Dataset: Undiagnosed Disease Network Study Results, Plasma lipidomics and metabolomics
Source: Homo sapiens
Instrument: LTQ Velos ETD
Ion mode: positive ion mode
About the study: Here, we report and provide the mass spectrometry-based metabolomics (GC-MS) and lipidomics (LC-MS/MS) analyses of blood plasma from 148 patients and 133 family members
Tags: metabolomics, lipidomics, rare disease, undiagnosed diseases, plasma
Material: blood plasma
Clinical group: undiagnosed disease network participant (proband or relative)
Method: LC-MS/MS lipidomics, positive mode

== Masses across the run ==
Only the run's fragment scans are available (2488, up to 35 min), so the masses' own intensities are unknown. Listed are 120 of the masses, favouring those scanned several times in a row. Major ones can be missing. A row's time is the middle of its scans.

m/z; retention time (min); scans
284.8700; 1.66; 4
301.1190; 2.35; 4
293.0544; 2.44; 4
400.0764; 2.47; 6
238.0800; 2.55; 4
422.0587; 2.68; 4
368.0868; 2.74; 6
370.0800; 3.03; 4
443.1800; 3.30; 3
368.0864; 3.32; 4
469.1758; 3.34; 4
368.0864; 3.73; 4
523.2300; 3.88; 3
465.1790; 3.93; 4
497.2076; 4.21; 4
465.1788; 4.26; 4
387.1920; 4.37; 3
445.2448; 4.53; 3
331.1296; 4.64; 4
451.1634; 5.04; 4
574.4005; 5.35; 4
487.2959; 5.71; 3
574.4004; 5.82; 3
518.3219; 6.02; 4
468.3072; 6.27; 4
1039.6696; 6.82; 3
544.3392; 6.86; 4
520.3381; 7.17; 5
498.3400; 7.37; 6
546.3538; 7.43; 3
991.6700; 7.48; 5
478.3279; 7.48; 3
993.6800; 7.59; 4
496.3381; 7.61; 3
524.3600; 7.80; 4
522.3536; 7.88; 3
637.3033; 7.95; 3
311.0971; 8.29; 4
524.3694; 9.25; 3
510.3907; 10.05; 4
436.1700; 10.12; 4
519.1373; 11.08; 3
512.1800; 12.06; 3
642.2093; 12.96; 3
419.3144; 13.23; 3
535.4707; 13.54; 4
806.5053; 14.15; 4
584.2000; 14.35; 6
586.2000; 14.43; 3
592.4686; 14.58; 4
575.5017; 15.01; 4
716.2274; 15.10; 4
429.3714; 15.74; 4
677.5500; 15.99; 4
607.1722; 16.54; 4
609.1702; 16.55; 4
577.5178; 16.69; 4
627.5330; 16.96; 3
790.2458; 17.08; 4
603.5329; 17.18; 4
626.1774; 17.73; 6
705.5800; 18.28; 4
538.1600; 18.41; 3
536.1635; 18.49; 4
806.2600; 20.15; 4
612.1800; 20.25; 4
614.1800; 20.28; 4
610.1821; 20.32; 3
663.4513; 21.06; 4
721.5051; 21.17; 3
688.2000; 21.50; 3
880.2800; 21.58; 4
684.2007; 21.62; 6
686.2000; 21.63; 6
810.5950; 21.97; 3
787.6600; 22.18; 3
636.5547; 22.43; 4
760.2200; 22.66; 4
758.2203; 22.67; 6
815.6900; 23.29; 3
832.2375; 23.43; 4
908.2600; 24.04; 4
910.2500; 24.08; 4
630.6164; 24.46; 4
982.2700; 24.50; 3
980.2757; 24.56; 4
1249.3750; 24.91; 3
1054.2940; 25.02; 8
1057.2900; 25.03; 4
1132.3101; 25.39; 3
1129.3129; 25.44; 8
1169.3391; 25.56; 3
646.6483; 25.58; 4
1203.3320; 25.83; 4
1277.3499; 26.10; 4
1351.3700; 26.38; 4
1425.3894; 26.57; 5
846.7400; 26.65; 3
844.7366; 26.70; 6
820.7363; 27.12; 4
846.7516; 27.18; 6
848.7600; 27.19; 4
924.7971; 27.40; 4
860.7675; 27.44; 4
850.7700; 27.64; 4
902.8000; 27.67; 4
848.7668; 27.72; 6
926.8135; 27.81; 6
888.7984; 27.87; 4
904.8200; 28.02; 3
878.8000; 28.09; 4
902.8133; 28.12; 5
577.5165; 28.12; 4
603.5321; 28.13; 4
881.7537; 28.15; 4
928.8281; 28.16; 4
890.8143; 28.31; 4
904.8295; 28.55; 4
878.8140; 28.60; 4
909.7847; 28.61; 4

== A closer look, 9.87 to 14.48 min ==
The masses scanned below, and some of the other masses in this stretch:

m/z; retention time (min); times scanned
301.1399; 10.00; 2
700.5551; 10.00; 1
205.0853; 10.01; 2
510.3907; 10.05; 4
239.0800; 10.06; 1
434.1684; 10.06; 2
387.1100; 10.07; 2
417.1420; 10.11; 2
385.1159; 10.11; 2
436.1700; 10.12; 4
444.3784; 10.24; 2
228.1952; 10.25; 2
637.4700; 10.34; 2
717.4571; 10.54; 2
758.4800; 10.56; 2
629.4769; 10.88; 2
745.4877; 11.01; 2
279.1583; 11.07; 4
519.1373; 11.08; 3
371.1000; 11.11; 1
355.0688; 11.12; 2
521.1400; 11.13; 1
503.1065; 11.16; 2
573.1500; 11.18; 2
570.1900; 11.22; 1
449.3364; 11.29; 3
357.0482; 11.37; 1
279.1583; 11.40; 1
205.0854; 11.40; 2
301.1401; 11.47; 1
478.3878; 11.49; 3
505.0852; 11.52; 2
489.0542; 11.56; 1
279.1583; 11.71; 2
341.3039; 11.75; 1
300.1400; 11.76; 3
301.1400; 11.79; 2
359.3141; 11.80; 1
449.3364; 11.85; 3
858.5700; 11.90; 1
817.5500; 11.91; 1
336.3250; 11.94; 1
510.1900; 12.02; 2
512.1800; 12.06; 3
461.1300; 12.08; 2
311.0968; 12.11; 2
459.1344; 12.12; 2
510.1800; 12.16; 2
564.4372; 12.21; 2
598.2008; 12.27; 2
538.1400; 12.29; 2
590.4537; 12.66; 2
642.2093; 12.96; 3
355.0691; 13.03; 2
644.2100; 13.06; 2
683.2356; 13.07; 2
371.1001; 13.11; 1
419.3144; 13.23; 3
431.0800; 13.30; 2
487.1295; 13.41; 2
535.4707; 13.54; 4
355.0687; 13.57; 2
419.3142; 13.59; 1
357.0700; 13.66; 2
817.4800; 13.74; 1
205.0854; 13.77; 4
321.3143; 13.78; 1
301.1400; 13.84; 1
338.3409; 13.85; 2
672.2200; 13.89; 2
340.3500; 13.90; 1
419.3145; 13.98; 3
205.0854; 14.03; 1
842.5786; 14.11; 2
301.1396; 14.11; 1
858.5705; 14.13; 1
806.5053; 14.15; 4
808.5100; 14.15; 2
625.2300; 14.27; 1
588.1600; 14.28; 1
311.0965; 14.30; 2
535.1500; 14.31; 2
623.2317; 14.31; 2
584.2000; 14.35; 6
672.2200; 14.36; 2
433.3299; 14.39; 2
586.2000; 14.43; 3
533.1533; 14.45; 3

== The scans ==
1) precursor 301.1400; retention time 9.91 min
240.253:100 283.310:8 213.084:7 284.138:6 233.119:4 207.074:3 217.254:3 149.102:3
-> Ion formula probably C16H22NaO4+. This scan alone may not settle the call.

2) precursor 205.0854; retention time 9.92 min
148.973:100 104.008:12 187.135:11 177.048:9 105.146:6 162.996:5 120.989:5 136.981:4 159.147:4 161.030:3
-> Ion formula probably C12H13O3+. This scan alone may not settle the call. Much of the strong signal is not assigned to this ion.

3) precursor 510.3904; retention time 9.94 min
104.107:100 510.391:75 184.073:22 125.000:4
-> Likely the lipid LPC O-18:0 (C26H56NO6P, [M+H]+).
Assigned peaks: 104.107 C5H14NO+ | 125.000 C2H6O4P+ | 184.073 C5H15NO4P+ | 510.391 C26H57NO6P+ precursor

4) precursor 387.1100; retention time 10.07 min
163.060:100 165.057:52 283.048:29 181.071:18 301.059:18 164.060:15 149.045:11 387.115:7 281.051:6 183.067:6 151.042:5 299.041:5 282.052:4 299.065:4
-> Fragments with one fitting formula: 163.060 C6H11O5+, 149.045 C5H9O5+. No confident formula. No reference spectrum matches.

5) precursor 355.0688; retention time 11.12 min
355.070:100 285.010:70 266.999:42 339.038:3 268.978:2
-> Likely siloxane background ion.

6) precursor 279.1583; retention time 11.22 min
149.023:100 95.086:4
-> [M+H]+ of C16H22O4; a weak lead is Dibutyl phthalate, CCCCOC(=O)c1ccccc1C(=O)OCCCC or something close to it.
Assigned peaks: 95.086 C7H11+ loss of C9H12O4 | 149.023 C8H5O3+ loss of C8H18O

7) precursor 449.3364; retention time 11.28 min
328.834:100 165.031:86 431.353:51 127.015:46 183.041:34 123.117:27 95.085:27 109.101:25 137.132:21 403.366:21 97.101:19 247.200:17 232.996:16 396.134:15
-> Ion formula probably C26H45N2O4+. This scan alone may not settle the call.

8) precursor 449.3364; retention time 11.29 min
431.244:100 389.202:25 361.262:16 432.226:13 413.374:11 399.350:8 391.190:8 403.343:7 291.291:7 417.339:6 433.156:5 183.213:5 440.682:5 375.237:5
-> Ion formula probably C26H45N2O4+. This scan alone may not settle the call. Much of the strong signal is not assigned to this ion.

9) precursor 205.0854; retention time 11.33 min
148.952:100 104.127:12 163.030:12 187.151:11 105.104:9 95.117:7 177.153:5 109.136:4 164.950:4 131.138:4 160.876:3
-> Ion formula probably C12H13O3+. This scan alone may not settle the call. Much of the strong signal is not assigned to this ion.

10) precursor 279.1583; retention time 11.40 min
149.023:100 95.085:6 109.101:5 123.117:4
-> [M+H]+ of C16H22O4; a weak lead is Dibutyl phthalate, CCCCOC(=O)c1ccccc1C(=O)OCCCC or something close to it. Likely class: Benzene and substituted derivatives.
Assigned peaks: 95.085 C7H11+ loss of C9H12O4 | 109.101 C8H13+ loss of C8H10O4 | 149.023 C8H5O3+ loss of C8H18O

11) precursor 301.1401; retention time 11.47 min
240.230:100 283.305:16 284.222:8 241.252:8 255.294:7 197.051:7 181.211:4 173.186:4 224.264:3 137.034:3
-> Ion formula C16H22NaO4+; adduct and structure open. Another ion of the same compound would help confirm this.

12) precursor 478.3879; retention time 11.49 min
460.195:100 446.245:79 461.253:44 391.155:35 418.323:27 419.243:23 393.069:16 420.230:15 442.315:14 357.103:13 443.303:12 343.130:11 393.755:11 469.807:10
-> Ion formula probably C29H52NO4+. This scan alone may not settle the call. Much of the strong signal is not assigned to this ion.

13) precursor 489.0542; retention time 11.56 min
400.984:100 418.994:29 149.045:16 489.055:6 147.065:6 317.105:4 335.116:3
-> Fragments with one fitting formula: 149.045 C5H9O5+, 147.065 C6H11O4+. No confident formula. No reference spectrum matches.

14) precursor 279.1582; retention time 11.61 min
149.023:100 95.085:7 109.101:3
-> [M+H]+ of C16H22O4; a weak lead is Dibutyl phthalate, CCCCOC(=O)c1ccccc1C(=O)OCCCC or something close to it. Likely class: Benzene and substituted derivatives.
Assigned peaks: 95.085 C7H11+ loss of C9H12O4 | 149.023 C8H5O3+ loss of C8H18O

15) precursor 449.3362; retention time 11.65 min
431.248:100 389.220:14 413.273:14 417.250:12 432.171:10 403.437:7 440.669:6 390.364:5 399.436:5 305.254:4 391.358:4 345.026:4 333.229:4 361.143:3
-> Ion formula C26H45N2O4+; adduct and structure open. This scan alone may not settle the call. Much of the strong signal is not assigned to this ion.

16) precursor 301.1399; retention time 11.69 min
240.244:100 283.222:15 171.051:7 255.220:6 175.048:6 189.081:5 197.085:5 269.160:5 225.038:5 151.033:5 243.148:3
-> Ion formula probably C16H22NaO4+. This scan alone may not settle the call.

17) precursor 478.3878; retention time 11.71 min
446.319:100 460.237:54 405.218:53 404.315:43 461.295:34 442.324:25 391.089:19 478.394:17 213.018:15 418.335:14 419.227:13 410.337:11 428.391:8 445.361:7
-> Ion formula probably C29H52NO4+. This scan alone may not settle the call. Much of the strong signal is not assigned to this ion.

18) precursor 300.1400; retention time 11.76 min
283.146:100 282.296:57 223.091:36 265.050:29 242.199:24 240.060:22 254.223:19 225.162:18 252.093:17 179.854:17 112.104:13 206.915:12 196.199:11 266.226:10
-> Ion formula probably C10H18N7O4+. This scan alone may not settle the call.

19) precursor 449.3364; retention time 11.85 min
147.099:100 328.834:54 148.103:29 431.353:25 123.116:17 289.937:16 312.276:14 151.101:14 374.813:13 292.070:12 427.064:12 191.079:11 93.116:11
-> Ion formula probably C26H45N2O4+. This scan alone may not settle the call.

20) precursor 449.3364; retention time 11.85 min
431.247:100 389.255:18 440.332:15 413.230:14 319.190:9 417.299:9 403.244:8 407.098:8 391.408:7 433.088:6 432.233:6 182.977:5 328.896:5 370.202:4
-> Ion formula probably C26H45N2O4+. This scan alone may not settle the call. Much of the strong signal is not assigned to this ion.

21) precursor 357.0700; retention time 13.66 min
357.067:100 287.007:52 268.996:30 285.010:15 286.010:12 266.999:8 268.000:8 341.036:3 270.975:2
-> Ranked ion formulas (unconfirmed): C17H13N2O7+ 0.14. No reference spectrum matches.

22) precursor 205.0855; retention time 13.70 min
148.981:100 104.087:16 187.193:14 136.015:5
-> Ion formula probably C12H13O3+. This scan alone may not settle the call. Much of the strong signal is not assigned to this ion.

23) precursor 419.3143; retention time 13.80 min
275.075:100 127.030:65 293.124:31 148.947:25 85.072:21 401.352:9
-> Ion formula C26H43O4+; adduct and structure open. This scan alone may not settle the call. Much of the strong signal is not assigned to this ion.

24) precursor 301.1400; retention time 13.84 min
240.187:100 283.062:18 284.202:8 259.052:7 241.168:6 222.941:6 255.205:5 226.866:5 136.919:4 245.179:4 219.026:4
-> Ion formula C16H22NaO4+; adduct and structure open. Another ion of the same compound would help confirm this.

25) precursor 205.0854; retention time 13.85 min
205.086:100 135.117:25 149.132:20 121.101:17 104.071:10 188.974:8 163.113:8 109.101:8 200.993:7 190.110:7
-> Ion formula C12H13O3+; adduct and structure open. This scan alone may not settle the call.

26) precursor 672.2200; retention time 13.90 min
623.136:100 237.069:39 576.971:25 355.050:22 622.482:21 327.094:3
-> Likely siloxane background ion. This scan alone may not settle the call.

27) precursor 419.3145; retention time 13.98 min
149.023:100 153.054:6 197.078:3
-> Ion C26H43O4+, likely [M+H]+ of C26H42O4; structure open. Likely class: Benzene and substituted derivatives.
Possible structures for C26H42O4 [M+H]+ (probability): Diisononyl phthalate, CC(C)CCCCCCOC(=O)c1ccccc1C(=O)OCCCCCCC(C)C (14%) | CCCCC(C)COC(=O)c1ccccc1C(=O)OCCC(C)CC(C)CCCC (11%) | Dinonyl phthalate, CCCCCCCCCOC(=O)c1ccccc1C(=O)OCCCCCCCCC (8%) | Octyl decyl phthalate, CCCCCCCCCCOC(=O)c1ccccc1C(=O)OCCCCCCCC (7%) | 2-O-butan-2-yl 1-O-tetradecyl benzene-1,2-dicarboxylate, CCCCCCCCCCCCCCOC(=O)c1ccccc1C(=O)OC(C)CC (3%) | something else (57%)
Assigned peaks: 149.023 C8H5O3+ | 153.054 C8H9O3+

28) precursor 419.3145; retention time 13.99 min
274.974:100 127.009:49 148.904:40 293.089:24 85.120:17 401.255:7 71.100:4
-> Ion formula C26H43O4+; adduct and structure open. This scan alone may not settle the call. Much of the strong signal is not assigned to this ion.

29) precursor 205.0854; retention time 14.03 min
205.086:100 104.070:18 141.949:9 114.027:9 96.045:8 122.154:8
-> Ion formula C12H13O3+; adduct and structure open. This scan alone may not settle the call.

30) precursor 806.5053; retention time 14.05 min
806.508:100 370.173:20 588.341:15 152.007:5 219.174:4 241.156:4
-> [M+Na]+ of C48H69N3O6; a weak lead is CC(C)Cc1cc(Cn2c(=O)n(Cc3cc(CC(C)C)c(O)c(C(C)(C)C)c3)c(=O)n(Cc3cc(CC(C)C)c(O)c(C(C)(C)C)c3)c2=O)cc(C(C)(C)C)c1O or something close to it. Likely class: Benzene and substituted derivatives.
Assigned peaks: 152.007 C3H3N3NaO3+ | 219.174 C15H23O+ | 241.156 C15H22NaO+ | 370.173 C18H25N3NaO4+ | 806.508 C48H69N3NaO6+ precursor

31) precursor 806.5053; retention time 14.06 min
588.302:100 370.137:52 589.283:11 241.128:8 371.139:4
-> Ion C48H69N3NaO6+, likely [M+Na]+ of C48H69N3O6; structure open. This scan alone may not settle the call.
Assigned peaks: 370.137 C17H21N3NaO5+ | 588.302 C32H43N3NaO6+

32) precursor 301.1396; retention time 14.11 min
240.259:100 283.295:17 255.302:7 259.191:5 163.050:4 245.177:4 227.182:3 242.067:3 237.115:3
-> Ion formula probably C16H22NaO4+. This scan alone may not settle the call.

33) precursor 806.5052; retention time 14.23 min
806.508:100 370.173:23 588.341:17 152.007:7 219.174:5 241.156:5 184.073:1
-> [M+Na]+ of C48H69N3O6; a weak lead is CC(C)Cc1cc(Cn2c(=O)n(Cc3cc(CC(C)C)c(O)c(C(C)(C)C)c3)c(=O)n(Cc3cc(CC(C)C)c(O)c(C(C)(C)C)c3)c2=O)cc(C(C)(C)C)c1O or something close to it.
Assigned peaks: 152.007 C3H3N3NaO3+ | 219.174 C15H23O+ | 241.156 C15H22NaO+ | 370.173 C18H25N3NaO4+ | 806.508 C48H69N3NaO6+ precursor

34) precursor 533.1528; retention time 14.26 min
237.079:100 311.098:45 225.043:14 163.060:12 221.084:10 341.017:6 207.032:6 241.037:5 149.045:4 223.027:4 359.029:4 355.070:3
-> Fragments with one fitting formula: 163.060 C6H11O5+. Ranked ion formulas (unconfirmed): C20H29N4O11S+ 0.32. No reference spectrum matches.

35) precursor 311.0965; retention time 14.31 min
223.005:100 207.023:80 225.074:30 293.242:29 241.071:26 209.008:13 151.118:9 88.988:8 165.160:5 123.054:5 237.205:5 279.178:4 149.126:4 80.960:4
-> Likely siloxane background ion. This scan alone may not settle the call.

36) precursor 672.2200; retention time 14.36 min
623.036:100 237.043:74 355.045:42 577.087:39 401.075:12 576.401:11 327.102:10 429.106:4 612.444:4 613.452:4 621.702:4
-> Likely siloxane background ion. This scan alone may not settle the call.

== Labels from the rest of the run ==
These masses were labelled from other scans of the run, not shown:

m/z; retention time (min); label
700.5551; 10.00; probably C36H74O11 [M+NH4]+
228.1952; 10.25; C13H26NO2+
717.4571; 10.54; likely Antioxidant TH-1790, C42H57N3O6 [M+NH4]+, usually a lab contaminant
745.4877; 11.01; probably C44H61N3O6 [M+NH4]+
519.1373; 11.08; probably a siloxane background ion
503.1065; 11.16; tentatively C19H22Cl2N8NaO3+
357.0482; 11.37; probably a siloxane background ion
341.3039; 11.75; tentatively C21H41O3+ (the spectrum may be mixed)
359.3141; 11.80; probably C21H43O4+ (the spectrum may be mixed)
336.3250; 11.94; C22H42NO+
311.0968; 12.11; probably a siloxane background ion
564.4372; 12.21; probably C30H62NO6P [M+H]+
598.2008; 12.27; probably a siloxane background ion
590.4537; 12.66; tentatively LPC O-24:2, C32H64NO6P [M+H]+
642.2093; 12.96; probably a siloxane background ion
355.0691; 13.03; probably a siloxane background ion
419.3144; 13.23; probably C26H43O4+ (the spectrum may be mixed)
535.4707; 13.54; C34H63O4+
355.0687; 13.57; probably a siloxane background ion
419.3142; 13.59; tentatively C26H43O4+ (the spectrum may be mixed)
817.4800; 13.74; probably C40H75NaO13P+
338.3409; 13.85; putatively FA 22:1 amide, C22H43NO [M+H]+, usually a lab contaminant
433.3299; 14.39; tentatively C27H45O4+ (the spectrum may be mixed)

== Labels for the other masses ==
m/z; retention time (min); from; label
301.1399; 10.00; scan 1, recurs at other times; tentatively C16H22NaO4+ (perhaps background, or a peak's tail)
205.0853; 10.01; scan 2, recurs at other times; tentatively C12H13O3+ (the spectrum may be mixed) (perhaps background, or a peak's tail)
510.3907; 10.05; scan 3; likely LPC O-18:0, C26H56NO6P [M+H]+
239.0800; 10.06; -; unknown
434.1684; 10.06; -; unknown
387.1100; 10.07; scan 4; unknown
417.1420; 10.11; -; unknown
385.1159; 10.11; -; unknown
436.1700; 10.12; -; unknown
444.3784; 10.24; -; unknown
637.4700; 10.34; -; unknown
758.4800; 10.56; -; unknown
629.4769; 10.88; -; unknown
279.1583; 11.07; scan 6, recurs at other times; tentatively Dibutyl phthalate or an isomer, C16H22O4 [M+H]+, usually a lab contaminant (perhaps background, or a peak's tail)
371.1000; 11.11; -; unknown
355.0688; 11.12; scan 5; probably a siloxane background ion
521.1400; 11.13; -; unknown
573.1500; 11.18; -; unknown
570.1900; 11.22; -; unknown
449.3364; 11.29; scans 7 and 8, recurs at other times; tentatively C26H45N2O4+ (perhaps background, or a peak's tail)
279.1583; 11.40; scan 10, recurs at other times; tentatively Dibutyl phthalate or an isomer, C16H22O4 [M+H]+, usually a lab contaminant (perhaps background, or a peak's tail)
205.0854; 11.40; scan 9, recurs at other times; tentatively C12H13O3+ (the spectrum may be mixed) (perhaps background, or a peak's tail)
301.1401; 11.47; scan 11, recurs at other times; probably C16H22NaO4+ (perhaps background, or a peak's tail)
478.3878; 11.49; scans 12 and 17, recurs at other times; tentatively C29H52NO4+ (the spectrum may be mixed) (perhaps background, or a peak's tail)
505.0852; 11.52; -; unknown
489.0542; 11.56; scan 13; unknown
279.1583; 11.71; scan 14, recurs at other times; tentatively Dibutyl phthalate or an isomer, C16H22O4 [M+H]+, usually a lab contaminant (perhaps background, or a peak's tail)
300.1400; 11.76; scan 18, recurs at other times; tentatively C10H18N7O4+ (perhaps background, or a peak's tail)
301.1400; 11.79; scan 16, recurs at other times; tentatively C16H22NaO4+ (perhaps background, or a peak's tail)
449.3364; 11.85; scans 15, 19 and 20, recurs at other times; probably C26H45N2O4+ (the spectrum may be mixed) (perhaps background, or a peak's tail)
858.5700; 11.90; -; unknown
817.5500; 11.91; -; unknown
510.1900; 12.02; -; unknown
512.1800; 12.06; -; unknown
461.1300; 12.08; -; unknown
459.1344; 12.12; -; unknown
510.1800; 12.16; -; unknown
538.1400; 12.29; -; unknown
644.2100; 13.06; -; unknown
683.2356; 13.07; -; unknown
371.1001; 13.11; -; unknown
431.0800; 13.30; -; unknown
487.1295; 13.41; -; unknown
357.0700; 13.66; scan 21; unknown
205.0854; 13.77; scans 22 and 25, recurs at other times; tentatively C12H13O3+ (the spectrum may be mixed) (perhaps background, or a peak's tail)
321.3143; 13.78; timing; probably [M+H-NH3]+ of the molecule that gives 338.3409 (putatively FA 22:1 amide), usually a lab contaminant
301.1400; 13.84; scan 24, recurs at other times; probably C16H22NaO4+ (perhaps background, or a peak's tail)
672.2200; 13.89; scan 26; probably a siloxane background ion
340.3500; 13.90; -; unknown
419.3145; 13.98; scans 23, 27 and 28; probably C26H42O4 [M+H]+
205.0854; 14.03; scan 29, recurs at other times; probably C12H13O3+ (perhaps background, or a peak's tail)
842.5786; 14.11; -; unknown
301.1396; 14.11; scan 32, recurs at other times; tentatively C16H22NaO4+ (perhaps background, or a peak's tail)
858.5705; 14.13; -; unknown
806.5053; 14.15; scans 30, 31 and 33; tentatively CC(C)Cc1cc(Cn2c(=O)n(Cc3cc(CC(C)C)c(O)c(C(C)(C)C)c3)c(=O)n(Cc3cc(CC(C)C)c(O)c(C(C)(C)C)c3)c2=O)cc(C(C)(C)C)c1O or an isomer, C48H69N3O6 [M+Na]+, usually a lab contaminant
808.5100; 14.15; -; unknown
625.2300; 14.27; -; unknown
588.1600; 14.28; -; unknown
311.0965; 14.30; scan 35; probably a siloxane background ion
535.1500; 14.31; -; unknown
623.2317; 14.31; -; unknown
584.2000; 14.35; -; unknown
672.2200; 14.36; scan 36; probably a siloxane background ion
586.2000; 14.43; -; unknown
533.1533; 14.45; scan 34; unknown

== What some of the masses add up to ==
- At 13.85 min, 2 masses probably come from one molecule, putatively FA 22:1 amide (C22H43NO), usually a lab contaminant: 338.3409 [M+H]+ and 321.3143 [M+H-NH3]+.